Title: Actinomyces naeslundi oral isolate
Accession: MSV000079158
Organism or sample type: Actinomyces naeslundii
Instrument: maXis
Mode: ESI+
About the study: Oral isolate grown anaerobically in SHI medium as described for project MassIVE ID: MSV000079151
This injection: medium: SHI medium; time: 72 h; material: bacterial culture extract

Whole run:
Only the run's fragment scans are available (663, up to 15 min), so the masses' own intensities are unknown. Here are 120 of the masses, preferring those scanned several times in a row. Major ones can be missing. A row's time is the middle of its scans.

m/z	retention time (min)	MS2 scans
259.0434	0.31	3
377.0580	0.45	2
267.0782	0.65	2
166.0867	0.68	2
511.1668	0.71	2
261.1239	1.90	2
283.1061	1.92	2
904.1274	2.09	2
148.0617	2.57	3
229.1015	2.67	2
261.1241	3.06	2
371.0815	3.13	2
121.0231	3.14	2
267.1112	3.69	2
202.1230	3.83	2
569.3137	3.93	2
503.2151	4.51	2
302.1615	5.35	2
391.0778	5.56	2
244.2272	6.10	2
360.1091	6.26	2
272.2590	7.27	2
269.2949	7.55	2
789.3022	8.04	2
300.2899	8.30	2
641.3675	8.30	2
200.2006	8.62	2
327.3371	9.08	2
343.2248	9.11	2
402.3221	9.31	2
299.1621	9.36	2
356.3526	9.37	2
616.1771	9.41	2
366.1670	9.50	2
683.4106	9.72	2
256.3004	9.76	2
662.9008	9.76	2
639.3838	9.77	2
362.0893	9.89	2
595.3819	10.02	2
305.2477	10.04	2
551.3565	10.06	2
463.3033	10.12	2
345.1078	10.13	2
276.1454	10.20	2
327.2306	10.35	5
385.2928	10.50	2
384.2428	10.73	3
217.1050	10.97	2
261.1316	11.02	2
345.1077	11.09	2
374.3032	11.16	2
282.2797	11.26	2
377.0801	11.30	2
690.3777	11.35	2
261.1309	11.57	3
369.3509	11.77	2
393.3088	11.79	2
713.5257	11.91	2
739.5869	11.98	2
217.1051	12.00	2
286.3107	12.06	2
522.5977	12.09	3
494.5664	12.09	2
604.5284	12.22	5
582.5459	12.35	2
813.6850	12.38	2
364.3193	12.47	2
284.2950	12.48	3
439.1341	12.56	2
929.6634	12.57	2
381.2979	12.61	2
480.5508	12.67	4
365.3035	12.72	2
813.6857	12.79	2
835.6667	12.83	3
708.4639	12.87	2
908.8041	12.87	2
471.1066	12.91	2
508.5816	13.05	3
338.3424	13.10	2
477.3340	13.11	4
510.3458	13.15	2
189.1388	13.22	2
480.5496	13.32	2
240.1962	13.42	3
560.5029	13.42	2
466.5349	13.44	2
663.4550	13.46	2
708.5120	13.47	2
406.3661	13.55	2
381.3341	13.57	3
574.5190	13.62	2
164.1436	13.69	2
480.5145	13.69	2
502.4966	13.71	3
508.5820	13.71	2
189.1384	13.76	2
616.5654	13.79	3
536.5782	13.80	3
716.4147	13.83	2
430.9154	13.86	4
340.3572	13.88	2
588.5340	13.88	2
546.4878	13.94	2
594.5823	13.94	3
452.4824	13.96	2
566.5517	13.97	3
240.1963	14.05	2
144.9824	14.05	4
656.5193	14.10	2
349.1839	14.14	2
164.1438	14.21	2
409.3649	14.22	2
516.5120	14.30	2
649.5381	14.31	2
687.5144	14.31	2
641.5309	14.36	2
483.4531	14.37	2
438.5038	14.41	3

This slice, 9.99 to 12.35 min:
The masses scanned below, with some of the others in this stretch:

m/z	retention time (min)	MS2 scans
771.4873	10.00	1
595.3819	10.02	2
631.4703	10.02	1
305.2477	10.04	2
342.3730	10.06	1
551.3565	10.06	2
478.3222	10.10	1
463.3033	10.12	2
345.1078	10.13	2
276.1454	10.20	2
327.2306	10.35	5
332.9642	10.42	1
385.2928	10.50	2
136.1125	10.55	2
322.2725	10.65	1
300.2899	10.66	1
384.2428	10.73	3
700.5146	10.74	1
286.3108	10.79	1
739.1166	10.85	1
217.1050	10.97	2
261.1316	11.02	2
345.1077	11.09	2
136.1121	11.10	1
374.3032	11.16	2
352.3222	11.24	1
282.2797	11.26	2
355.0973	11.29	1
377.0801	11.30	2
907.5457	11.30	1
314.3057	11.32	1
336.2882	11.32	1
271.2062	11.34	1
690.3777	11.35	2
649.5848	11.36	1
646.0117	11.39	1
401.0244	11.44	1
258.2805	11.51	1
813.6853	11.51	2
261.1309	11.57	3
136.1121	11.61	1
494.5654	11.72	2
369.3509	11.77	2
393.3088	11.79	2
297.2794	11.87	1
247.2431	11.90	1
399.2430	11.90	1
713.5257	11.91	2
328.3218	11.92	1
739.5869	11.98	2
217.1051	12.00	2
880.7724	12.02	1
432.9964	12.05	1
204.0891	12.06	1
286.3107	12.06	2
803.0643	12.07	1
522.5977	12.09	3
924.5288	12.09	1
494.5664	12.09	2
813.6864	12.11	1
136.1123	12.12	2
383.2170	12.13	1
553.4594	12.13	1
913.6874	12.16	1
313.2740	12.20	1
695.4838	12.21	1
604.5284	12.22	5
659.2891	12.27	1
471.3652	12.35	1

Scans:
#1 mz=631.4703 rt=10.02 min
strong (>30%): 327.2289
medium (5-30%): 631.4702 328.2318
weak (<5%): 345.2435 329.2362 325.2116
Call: Ion formula probably C40H64NaO4+.

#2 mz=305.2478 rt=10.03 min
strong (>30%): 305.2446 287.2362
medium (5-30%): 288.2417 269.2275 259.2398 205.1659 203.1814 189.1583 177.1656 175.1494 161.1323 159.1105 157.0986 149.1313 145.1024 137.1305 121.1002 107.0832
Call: The ion is C20H33O2+.
Fragment ions:
  121.1002 C9H13+
  149.1313 C11H17+
  161.1323 C12H17+
  259.2398 C19H31+ loss of CH2O2
  287.2362 C20H31O+ loss of H2O
  305.2446 C20H33O2+ (precursor)

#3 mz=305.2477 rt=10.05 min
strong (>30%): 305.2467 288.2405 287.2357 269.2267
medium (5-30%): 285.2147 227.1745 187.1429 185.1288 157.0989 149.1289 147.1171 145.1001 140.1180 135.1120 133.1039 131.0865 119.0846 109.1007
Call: The ion is C20H33O2+.

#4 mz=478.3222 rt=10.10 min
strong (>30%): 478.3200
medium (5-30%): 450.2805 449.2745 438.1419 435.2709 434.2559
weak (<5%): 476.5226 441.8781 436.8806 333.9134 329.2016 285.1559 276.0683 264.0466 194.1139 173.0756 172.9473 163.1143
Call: Ion formula probably C33H40N3+.

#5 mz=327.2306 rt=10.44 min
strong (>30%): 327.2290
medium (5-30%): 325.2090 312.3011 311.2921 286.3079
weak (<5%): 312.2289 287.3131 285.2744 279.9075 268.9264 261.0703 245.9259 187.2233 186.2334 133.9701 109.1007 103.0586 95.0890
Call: Ion formula probably C20H32NaO2+. Another ion of the same compound would help confirm this.

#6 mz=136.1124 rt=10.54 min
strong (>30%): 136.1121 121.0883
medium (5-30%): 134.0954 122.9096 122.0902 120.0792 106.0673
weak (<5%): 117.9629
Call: The ion is C9H14N+.

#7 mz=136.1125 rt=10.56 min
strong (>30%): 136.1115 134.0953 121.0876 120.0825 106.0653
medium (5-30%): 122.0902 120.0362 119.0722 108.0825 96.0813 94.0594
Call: The ion is C9H14N+.

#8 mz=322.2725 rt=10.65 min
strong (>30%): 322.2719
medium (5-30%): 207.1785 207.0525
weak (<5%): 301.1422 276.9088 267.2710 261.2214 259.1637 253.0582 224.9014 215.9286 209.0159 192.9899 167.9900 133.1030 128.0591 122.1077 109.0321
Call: The ion is C18H37NNaO2+. Another ion of the same compound would help confirm this.

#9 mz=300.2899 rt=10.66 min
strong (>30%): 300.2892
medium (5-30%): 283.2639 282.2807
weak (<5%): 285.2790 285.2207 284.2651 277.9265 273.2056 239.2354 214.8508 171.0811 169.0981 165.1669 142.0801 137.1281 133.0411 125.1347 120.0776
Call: The ion is C18H38NO2+.

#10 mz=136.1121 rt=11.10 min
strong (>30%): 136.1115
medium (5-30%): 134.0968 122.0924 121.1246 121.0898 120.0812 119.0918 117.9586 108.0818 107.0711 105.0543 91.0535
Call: The ion is C9H14N+.

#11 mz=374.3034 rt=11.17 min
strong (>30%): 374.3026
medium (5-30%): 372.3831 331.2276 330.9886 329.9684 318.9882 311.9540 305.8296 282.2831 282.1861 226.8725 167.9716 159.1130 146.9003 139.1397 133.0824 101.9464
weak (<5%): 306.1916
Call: Ion formula probably C22H41NNaO2+. Another ion of the same compound would help confirm this.

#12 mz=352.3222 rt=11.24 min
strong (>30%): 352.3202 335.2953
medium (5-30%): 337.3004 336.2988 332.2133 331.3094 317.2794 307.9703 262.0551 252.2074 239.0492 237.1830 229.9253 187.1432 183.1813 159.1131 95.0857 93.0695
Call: Ion formula probably C22H42NO2+.

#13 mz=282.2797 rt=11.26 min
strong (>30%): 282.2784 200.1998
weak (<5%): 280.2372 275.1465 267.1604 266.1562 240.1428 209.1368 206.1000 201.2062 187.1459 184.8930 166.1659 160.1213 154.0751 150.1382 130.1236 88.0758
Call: The ion is C18H36NO+.
Fragment ions:
  88.0758 C4H10NO+
  200.1998 C12H26NO+ loss of C6H10
  282.2784 C18H36NO+ (precursor)

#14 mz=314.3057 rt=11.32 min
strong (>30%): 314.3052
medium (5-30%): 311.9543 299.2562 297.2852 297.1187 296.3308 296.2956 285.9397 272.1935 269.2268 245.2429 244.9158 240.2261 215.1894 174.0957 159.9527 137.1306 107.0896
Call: Ion formula probably C19H40NO2+.

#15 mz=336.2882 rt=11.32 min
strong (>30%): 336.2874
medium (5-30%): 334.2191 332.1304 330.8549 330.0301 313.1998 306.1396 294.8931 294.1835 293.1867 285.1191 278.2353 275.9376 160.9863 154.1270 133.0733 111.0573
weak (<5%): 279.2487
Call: Ion formula probably C19H39NNaO2+. Another ion of the same compound would help confirm this.

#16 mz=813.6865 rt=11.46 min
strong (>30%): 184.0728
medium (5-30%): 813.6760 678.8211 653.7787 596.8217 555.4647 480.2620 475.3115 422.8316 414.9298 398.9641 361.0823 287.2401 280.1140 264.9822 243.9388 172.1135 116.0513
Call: C47H94N2O6P+; most likely C47H93N2O6P as [M+H]+. No structure assigned.

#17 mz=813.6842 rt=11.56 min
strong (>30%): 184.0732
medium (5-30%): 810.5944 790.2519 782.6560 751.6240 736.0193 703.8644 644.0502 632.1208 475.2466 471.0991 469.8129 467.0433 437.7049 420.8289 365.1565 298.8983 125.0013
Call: Likely the lipid SM 42:2;O2 (C47H93N2O6P, [M+H]+). Some main peaks are unassigned, so the spectrum may be mixed.

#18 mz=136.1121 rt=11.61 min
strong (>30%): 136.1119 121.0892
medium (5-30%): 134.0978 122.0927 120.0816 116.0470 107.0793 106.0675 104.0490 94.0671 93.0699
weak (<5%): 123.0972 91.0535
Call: The ion is C9H14N+.

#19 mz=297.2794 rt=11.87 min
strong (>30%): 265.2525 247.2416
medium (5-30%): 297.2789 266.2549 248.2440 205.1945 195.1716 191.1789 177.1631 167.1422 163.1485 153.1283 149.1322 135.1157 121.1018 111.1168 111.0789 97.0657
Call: C19H37O2+; most likely C19H36O2 as [M+H]+. No structure assigned. Class: Fatty Acyls.
Fragment ions:
  111.1168 C8H15+
  135.1157 C10H15+
  149.1322 C11H17+
  167.1422 C11H19O+
  247.2416 C18H31+
  265.2525 C18H33O+ loss of CH4O
  297.2789 C19H37O2+ (precursor)

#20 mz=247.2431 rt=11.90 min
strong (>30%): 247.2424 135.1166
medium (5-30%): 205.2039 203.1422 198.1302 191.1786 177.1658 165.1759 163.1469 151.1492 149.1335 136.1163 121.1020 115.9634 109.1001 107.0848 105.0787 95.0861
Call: Ion formula probably C18H31+.

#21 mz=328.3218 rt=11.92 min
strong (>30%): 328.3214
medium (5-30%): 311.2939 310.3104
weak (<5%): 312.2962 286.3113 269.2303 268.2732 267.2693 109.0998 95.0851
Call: C20H42NO2+; most likely C20H41NO2 as [M+H]+. No structure assigned.
Fragment ions:
  95.0851 C7H11+
  109.0998 C8H13+
  310.3104 C20H40NO+ loss of H2O
  311.2939 C20H39O2+ loss of NH3
  328.3214 C20H42NO2+ (precursor)

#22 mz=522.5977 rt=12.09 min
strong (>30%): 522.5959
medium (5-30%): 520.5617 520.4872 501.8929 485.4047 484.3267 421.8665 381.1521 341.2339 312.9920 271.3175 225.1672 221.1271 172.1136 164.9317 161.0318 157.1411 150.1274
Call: Ion formula probably C36H76N+.

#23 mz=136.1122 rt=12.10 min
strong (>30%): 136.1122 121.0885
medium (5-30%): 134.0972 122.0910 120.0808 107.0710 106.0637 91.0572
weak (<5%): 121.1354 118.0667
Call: The ion is C9H14N+. Class: Pyridines and derivatives.
Fragment ions:
  106.0637 C7H8N+ loss of C2H6
  120.0808 C8H10N+ loss of CH4
  121.0885 C8H11N+•
  136.1122 C9H14N+ (precursor)

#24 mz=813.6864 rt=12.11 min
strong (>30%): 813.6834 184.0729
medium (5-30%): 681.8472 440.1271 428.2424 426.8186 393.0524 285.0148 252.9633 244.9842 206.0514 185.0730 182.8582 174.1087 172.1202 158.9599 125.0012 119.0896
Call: Likely the lipid SM 42:2;O2 (C47H93N2O6P, [M+H]+).
Fragment ions:
  184.0729 C5H15NO4P+
  813.6834 C47H94N2O6P+ (precursor)

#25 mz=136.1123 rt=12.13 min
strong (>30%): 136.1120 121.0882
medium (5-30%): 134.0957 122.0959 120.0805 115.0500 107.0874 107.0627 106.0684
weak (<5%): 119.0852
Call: The ion is C9H14N+.
Fragment ions:
  119.0852 C9H11+ loss of NH3
  120.0805 C8H10N+ loss of CH4
  121.0882 C8H11N+•
  122.0959 C8H12N+ loss of CH2
  136.1120 C9H14N+ (precursor)

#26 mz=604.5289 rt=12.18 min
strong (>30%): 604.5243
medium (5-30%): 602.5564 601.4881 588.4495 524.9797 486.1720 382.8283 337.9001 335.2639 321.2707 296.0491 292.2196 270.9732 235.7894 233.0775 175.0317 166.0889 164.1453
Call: Ion formula probably C36H71NNaO4+. Another ion of the same compound would help confirm this.

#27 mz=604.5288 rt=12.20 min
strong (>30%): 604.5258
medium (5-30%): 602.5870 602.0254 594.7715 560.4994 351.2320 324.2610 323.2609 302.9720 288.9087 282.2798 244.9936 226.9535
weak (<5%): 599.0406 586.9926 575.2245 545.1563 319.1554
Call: Ion formula probably C36H71NNaO4+. Another ion of the same compound would help confirm this.

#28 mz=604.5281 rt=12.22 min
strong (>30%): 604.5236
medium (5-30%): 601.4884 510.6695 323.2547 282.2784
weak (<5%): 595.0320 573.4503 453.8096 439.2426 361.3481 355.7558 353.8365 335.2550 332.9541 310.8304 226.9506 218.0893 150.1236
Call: Ion formula probably C36H71NNaO4+. Another ion of the same compound would help confirm this.

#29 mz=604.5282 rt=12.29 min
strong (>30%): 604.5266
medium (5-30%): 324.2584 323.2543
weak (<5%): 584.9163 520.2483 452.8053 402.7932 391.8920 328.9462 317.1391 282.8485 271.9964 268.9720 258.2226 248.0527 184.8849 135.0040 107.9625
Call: Ion formula probably C36H71NNaO4+. Another ion of the same compound would help confirm this.

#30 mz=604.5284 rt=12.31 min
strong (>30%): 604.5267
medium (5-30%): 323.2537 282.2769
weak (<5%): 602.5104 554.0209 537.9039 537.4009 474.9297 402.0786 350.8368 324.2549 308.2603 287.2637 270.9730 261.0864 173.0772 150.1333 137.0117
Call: Ion formula probably C36H71NNaO4+. Another ion of the same compound would help confirm this.

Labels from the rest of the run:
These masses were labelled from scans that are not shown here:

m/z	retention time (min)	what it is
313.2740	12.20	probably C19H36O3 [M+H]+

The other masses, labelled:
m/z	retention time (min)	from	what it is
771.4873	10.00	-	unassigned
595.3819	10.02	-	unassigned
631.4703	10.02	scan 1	tentatively C40H64NaO4+
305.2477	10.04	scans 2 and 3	C20H33O2+
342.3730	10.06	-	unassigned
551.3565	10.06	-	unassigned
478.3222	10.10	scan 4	tentatively C33H40N3+
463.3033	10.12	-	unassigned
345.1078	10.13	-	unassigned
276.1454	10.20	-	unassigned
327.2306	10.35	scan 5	tentatively C20H32NaO2+
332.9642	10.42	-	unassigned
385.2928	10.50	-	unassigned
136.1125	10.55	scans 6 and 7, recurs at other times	probably C9H14N+ (perhaps background, or a peak's tail)
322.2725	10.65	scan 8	probably C18H37NNaO2+
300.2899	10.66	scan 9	probably C18H38NO2+
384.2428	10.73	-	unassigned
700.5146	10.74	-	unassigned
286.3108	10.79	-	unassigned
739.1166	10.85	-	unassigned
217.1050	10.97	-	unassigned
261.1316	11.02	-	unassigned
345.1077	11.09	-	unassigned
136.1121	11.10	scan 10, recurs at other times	probably C9H14N+ (perhaps background, or a peak's tail)
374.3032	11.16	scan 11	tentatively C22H41NNaO2+
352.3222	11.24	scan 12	tentatively C22H42NO2+
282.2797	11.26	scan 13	C18H36NO+
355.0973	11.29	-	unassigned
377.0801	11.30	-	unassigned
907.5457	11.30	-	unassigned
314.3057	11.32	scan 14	tentatively C19H40NO2+
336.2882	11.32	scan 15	tentatively C19H39NNaO2+
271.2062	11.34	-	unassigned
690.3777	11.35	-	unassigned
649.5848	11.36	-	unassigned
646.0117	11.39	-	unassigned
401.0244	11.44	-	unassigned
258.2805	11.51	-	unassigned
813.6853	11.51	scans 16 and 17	likely SM 42:2;O2, C47H93N2O6P [M+H]+ (the spectrum may be mixed)
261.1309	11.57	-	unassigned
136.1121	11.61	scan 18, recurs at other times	probably C9H14N+ (perhaps background, or a peak's tail)
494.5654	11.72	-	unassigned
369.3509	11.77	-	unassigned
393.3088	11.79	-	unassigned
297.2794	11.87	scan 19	probably C19H36O2 [M+H]+
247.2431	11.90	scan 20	tentatively C18H31+
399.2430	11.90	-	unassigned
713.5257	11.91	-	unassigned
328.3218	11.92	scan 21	probably C20H41NO2 [M+H]+
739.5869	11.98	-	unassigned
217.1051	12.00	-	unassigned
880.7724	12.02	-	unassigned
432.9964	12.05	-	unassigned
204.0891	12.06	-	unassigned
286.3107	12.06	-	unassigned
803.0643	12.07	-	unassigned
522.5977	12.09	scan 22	tentatively C36H76N+
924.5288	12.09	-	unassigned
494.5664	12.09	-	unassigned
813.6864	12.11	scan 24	likely SM 42:2;O2, C47H93N2O6P [M+H]+
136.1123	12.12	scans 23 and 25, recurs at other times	C9H14N+ (perhaps background, or a peak's tail)
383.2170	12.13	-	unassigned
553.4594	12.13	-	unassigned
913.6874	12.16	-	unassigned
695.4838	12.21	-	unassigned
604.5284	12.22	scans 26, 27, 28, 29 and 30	tentatively C36H71NNaO4+
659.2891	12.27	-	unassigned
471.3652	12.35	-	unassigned